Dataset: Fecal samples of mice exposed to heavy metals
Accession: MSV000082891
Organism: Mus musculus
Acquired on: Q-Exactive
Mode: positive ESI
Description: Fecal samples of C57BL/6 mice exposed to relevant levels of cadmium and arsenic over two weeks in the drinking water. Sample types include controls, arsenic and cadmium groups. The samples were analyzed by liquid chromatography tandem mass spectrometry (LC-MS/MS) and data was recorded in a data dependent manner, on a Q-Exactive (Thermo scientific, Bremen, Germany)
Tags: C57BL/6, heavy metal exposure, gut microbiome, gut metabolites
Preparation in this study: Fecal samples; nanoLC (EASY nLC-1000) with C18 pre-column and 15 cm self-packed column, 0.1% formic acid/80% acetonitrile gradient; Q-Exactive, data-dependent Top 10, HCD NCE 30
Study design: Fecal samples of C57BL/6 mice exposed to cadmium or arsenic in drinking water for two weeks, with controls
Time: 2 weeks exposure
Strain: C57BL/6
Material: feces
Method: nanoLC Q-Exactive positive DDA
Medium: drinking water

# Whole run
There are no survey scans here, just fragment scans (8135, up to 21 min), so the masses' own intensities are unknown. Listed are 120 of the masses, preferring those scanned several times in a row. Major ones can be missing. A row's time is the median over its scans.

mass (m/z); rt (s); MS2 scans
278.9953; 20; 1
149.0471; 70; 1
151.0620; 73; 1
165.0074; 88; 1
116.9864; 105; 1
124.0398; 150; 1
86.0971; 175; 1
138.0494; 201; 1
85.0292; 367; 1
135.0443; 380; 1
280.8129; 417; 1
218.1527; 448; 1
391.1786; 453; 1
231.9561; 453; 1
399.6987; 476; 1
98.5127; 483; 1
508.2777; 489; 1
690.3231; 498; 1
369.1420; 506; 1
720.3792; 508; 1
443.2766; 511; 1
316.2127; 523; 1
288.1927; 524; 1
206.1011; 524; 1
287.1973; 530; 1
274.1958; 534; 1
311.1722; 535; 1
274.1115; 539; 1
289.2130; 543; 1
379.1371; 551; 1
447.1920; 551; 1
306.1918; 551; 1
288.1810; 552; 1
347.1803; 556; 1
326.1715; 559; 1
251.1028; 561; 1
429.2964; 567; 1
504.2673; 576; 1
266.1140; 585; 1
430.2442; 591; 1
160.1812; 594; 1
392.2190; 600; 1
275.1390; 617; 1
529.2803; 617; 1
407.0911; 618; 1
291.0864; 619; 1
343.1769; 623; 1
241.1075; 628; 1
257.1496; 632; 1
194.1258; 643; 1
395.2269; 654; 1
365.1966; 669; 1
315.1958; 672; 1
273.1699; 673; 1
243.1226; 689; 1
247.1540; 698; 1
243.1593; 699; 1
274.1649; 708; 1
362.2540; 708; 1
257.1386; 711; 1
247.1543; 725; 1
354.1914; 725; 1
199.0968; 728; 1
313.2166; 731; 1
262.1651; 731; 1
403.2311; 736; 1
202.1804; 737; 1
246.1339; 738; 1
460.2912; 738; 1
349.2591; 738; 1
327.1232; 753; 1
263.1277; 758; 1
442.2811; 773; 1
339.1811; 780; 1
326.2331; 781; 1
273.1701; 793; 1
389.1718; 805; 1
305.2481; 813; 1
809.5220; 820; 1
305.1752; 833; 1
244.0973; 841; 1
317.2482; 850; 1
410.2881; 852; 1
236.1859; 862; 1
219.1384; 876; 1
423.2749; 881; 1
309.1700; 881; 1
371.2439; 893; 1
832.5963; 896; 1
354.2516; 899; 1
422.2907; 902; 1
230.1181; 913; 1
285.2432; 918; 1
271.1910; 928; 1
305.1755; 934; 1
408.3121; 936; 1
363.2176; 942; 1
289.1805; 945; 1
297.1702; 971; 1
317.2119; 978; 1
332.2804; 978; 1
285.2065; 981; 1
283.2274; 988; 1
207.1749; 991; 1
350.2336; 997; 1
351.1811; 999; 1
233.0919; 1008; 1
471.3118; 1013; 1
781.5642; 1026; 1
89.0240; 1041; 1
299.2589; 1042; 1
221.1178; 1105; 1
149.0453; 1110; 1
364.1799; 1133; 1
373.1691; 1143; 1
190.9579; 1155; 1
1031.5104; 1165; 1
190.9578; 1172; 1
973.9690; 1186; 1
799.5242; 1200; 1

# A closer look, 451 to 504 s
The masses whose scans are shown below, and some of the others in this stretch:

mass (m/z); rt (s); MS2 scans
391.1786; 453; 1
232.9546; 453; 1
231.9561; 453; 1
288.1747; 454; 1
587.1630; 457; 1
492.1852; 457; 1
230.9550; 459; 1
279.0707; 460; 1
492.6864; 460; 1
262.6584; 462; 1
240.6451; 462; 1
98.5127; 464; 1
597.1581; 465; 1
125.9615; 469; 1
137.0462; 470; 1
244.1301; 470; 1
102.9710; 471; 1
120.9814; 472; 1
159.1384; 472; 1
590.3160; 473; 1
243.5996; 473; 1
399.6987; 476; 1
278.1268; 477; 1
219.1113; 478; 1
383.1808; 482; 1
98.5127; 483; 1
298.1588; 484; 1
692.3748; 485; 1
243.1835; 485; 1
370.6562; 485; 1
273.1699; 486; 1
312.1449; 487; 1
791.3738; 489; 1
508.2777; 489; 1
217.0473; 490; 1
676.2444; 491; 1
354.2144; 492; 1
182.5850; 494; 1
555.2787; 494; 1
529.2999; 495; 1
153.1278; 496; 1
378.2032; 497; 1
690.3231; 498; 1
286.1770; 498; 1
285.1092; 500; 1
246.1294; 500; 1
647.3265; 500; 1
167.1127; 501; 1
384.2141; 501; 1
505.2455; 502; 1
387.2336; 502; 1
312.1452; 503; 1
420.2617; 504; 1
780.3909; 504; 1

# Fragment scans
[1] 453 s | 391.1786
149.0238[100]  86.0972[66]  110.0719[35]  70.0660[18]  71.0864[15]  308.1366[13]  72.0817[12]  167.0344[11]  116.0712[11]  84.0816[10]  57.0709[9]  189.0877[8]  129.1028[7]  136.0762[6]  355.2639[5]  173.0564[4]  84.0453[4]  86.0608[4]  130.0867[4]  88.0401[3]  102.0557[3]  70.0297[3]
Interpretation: Small ions: 129.1028 C6H13N2O+, 116.0712 C5H10NO2+, 110.0719 C5H8N3+, 86.0972 C5H12N+, 84.0816 C5H10N+, 72.0817 C4H10N+, 71.0864 C5H11+, 70.0660 C4H8N+, 57.0709 C4H9+. Tentative formulas, best first: C19H24FN4O4+, score 0.11. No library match.

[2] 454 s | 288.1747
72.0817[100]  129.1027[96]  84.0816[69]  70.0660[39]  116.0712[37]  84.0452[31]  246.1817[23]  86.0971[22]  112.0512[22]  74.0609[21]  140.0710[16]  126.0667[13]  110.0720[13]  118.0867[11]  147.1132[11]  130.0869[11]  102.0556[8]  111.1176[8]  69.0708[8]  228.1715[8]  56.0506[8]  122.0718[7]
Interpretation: Small ions: 147.1132 C6H15N2O2+, 130.0869 C6H12NO2+, 126.0667 C5H8N3O+, 118.0867 C5H12NO2+, 116.0712 C5H10NO2+, 112.0512 C4H6N3O+, 111.1176 C8H15+, 102.0556 C4H8NO2+, 86.0971 C5H12N+, 84.0816 C5H10N+, 84.0452 C4H6NO+, 74.0609 C3H8NO+, 72.0817 C4H10N+, 70.0660 C4H8N+, 69.0708 C5H9+, 56.0506 C3H6N+. Tentative formulas, best first: C13H26N3O2S+, score 0.45. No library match.

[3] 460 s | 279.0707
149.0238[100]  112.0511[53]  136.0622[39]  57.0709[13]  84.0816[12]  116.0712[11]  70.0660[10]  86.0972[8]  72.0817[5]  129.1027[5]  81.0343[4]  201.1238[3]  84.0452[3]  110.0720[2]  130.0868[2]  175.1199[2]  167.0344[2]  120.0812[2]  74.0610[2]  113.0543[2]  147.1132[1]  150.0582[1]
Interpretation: Small ions: 116.0712 C5H10NO2+, 112.0511 C4H6N3O+, 72.0817 C4H10N+, 70.0660 C4H8N+, 57.0709 C4H9+. Formula: undetermined. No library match.

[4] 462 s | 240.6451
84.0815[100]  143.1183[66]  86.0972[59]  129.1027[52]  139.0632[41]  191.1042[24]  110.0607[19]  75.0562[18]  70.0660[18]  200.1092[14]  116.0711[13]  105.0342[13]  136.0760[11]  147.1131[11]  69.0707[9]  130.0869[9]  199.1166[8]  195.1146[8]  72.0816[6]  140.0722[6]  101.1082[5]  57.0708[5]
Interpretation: Formula: undetermined. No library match.

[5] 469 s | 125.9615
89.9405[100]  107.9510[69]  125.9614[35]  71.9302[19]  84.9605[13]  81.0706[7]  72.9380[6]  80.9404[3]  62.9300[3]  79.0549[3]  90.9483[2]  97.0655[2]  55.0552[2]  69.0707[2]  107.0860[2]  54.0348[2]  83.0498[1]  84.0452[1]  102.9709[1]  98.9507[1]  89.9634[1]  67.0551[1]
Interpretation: Reads as inorganic or metal-containing ion. (p = 0.80)

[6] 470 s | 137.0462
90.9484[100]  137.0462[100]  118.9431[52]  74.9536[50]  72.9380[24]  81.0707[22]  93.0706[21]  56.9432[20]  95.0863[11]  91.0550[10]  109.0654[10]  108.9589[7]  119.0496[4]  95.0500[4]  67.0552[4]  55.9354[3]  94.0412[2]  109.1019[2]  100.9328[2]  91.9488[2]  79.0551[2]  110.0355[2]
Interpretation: Best ion formula, uncertain: C5H5N4O+. Some main peaks are unassigned, so the spectrum may be mixed.

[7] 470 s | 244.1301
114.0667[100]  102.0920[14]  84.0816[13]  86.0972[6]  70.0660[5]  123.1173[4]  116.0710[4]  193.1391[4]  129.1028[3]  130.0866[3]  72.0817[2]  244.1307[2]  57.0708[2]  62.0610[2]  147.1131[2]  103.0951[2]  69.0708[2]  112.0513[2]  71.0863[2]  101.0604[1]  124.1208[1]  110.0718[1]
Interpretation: Best ion formula, uncertain: C10H18N3O4+. The call may need more than this one scan. (p = 0.71).
Peaks:
  70.0660 = C4H8N+
  84.0816 = C5H10N+
  86.0972 = C5H12N+
  102.0920 = C5H12NO+
  114.0667 = C4H8N3O+
  116.0710 = C5H10NO2+
  123.1173 = C9H15+
  244.1307 = precursor
Ranked candidates for C10H17N3O4 [M+H]+:
  Pro-Gly-Ala, CC(NC(=O)CNC(=O)C1CCCN1)C(=O)O 29%
  none of these 71%

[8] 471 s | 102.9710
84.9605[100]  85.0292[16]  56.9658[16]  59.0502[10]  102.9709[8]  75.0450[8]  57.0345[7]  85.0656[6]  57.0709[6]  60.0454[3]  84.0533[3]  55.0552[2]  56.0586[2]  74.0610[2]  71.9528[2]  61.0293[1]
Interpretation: Mass differences fit H2O to 84.9605, CH2O2 to 56.9658. Formula: undetermined. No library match.

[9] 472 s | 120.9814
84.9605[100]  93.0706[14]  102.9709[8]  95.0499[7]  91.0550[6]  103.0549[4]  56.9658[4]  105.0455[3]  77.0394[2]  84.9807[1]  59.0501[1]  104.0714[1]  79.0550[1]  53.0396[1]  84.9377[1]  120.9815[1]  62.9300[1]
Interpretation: Reads as inorganic or metal-containing ion. (p = 0.80)

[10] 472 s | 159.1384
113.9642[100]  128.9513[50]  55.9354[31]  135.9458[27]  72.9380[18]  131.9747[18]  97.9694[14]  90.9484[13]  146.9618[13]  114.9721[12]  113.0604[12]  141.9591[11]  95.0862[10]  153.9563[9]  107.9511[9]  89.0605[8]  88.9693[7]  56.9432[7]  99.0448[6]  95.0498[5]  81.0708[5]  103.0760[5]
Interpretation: Ion C9H19O2+, likely [M+H]+ of C9H18O2; structure open. Some main peaks are unassigned, so the spectrum may be mixed.

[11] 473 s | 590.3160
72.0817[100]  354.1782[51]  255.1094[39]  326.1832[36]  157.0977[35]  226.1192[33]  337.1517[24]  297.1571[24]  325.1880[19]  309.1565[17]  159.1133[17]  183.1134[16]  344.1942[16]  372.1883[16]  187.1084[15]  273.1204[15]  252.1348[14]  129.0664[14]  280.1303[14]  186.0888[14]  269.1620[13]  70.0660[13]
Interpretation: Small ions: 129.0664 C5H9N2O2+, 72.0817 C4H10N+, 70.0660 C4H8N+. Formula: undetermined. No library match.

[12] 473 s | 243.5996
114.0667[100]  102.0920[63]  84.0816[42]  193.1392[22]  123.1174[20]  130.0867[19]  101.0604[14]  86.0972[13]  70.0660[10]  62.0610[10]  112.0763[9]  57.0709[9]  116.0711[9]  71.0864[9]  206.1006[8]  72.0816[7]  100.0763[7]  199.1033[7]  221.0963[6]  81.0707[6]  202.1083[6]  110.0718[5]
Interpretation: Formula: undetermined. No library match.

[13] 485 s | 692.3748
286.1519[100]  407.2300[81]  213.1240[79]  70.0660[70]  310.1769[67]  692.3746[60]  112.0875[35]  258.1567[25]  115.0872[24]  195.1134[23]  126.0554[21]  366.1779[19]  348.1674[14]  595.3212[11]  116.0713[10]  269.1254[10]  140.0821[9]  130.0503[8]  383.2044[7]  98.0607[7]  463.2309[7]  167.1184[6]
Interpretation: Ion C31H50N9O9+, likely [M+H]+ of C31H49N9O9; structure open. (p = 0.97).
Peaks:
  70.0660 = C4H8N+
  98.0607 = C5H8NO+
  112.0875 = C5H10N3+
  115.0872 = C5H11N2O+
  116.0713 = C5H10NO2+
  126.0554 = C6H8NO2+
  130.0503 = C5H8NO3+
  140.0821 = C6H10N3O+
  167.1184 = C9H15N2O+
  195.1134 = C10H15N2O2+
  213.1240 = C10H17N2O3+
  258.1567 = C10H20N5O3+
  310.1769 = C15H24N3O4+
  595.3212 = C26H43N8O8+
  692.3746 = precursor

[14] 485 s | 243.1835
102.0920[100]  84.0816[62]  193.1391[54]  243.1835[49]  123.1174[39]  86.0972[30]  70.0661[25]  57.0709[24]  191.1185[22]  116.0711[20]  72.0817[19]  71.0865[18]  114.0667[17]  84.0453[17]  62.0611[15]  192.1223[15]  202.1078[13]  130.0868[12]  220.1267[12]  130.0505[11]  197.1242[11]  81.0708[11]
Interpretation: Small ions: 130.0868 C6H12NO2+, 123.1174 C9H15+, 116.0711 C5H10NO2+, 114.0667 C4H8N3O+, 102.0920 C5H12NO+, 86.0972 C5H12N+, 84.0816 C5H10N+, 84.0453 C4H6NO+, 81.0708 C6H9+, 72.0817 C4H10N+, 71.0865 C5H11+, 70.0661 C4H8N+, 62.0611 C2H8NO+, 57.0709 C4H9+. Formula: undetermined. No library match.

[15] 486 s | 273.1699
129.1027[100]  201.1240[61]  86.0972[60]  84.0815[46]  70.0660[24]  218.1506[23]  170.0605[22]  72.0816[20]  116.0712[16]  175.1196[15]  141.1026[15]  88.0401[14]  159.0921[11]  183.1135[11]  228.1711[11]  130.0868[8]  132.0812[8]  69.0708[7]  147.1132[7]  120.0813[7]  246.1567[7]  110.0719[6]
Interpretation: Small ions: 159.0921 C10H11N2+, 132.0812 C9H10N+, 120.0813 C8H10N+, 110.0719 C5H8N3+, 86.0972 C5H12N+, 84.0815 C5H10N+, 72.0816 C4H10N+, 70.0660 C4H8N+, 69.0708 C5H9+. Formula: undetermined. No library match.

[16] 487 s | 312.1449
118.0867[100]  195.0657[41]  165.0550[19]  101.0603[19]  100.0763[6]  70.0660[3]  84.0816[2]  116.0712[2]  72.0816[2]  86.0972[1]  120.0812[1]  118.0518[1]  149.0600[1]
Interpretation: Best ion formula, uncertain: C15H22NO6+. (p = 0.66).
Peaks:
  100.0763 = C5H10NO+
  101.0603 = C5H9O2+
  118.0867 = C5H12NO2+
  165.0550 = C9H9O3+
  195.0657 = C10H11O4+

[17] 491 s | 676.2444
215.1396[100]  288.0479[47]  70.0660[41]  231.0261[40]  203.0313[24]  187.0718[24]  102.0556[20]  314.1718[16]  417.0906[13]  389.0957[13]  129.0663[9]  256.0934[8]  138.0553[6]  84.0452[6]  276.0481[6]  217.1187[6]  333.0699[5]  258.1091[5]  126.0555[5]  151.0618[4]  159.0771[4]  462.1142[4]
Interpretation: Small ions: 129.0663 C5H9N2O2+, 102.0556 C4H8NO2+, 84.0452 C4H6NO+, 70.0660 C4H8N+. Formula: undetermined. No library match.

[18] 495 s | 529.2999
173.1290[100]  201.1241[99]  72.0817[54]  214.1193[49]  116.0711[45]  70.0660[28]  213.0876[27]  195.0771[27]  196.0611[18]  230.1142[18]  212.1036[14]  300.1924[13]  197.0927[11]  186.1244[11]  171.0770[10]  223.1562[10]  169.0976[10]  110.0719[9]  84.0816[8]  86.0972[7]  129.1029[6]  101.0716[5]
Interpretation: Small ions: 171.0770 C7H11N2O3+, 129.1029 C6H13N2O+, 116.0711 C5H10NO2+, 110.0719 C5H8N3+, 101.0716 C4H9N2O+, 86.0972 C5H12N+, 84.0816 C5H10N+, 72.0817 C4H10N+, 70.0660 C4H8N+. Tentative formulas, best first: C23H41N6O8+, score 0.09. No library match.

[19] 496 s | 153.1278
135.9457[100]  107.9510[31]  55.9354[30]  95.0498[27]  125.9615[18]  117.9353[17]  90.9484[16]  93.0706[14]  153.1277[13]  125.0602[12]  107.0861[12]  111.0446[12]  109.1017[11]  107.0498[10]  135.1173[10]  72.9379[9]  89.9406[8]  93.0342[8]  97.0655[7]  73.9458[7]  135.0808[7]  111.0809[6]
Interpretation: Ion C10H17O+, likely [M+H]+ of C10H16O; structure open. Some main peaks are unassigned, so the spectrum may be mixed.

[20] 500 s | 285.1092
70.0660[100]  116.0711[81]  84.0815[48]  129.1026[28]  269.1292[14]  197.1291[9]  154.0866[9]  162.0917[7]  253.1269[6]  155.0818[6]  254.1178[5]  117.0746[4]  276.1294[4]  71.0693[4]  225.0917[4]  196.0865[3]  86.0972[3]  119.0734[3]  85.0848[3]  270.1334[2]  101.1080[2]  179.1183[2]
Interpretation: Tentative formulas, best first: C12H17N2O6+, score 0.57. The first would be C12H16N2O6 as [M+H]+. If C12H17N2O6+: assigned ions: 197.1291 C10H17N2O2+, 162.0917 C10H12NO+, 155.0818 C7H11N2O2+, 154.0866 C8H12NO2+, 129.1026 C6H13N2O+, 116.0711 C5H10NO2+, 84.0815 C5H10N+, 70.0660 C4H8N+. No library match.

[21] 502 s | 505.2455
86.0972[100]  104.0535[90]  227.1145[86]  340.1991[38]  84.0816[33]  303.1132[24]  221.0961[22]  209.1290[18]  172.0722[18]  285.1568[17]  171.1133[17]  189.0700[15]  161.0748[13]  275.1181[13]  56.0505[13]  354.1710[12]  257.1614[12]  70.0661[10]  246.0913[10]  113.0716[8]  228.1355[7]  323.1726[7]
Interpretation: Ion C20H37N6O7S+, likely [M+H]+ of C20H36N6O7S; structure open. (p = 0.98).
Peaks:
  56.0505 = C3H6N+
  70.0661 = C4H8N+
  84.0816 = C5H10N+
  86.0972 = C5H12N+
  104.0535 = C4H10NS+
  113.0716 = C5H9N2O+
  161.0748 = C6H13N2OS+
  171.1133 = C8H15N2O2+
  172.0722 = C6H10N3O3+
  209.1290 = C11H17N2O2+
  228.1355 = C10H18N3O3+
  246.0913 = C9H16N3O3S+
  257.1614 = C11H21N4O3+
  285.1568 = C12H21N4O4+
  303.1132 = C11H19N4O4S+
  323.1726 = C15H23N4O4+
  340.1991 = C15H26N5O4+
  354.1710 = C13H28N3O6S+

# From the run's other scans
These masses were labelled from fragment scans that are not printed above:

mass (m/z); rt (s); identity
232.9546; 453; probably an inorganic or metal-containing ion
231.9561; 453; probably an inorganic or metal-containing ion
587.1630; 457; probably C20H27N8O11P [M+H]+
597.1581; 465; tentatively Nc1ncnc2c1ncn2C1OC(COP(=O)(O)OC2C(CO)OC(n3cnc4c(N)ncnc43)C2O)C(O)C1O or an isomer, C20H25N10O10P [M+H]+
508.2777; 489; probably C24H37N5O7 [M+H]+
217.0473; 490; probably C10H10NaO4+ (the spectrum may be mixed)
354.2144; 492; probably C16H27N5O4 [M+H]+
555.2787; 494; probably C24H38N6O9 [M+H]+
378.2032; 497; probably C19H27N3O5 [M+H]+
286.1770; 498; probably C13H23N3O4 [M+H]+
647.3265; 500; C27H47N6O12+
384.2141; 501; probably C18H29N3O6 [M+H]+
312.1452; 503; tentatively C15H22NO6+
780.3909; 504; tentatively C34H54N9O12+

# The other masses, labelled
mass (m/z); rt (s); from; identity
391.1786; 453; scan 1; unlabelled
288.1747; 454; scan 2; unlabelled
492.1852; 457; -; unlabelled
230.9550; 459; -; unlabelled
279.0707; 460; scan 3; unlabelled
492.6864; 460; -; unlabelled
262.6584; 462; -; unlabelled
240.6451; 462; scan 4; unlabelled
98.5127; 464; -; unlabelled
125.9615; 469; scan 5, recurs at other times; probably an inorganic or metal-containing ion (perhaps background, or a peak's tail)
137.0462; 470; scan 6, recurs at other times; tentatively C5H5N4O+ (the spectrum may be mixed) (perhaps background, or a peak's tail)
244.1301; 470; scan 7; tentatively C10H18N3O4+
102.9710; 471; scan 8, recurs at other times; unlabelled (perhaps background, or a peak's tail)
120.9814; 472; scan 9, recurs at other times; probably an inorganic or metal-containing ion (perhaps background, or a peak's tail)
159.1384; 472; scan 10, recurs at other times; probably C9H18O2 [M+H]+ (the spectrum may be mixed) (perhaps background, or a peak's tail)
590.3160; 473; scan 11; unlabelled
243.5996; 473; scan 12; unlabelled
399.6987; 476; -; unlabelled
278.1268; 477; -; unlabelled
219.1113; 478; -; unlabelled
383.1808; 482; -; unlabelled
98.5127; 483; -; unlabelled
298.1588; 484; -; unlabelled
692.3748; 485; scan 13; probably C31H49N9O9 [M+H]+
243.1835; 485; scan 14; unlabelled
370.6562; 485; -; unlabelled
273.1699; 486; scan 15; unlabelled
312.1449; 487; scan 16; tentatively C15H22NO6+
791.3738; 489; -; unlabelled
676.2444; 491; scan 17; unlabelled
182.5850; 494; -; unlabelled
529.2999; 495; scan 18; unlabelled
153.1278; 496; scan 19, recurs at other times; probably C10H16O [M+H]+ (the spectrum may be mixed) (perhaps background, or a peak's tail)
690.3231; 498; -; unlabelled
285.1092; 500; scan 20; unlabelled
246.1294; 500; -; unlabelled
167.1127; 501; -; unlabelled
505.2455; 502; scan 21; probably C20H36N6O7S [M+H]+
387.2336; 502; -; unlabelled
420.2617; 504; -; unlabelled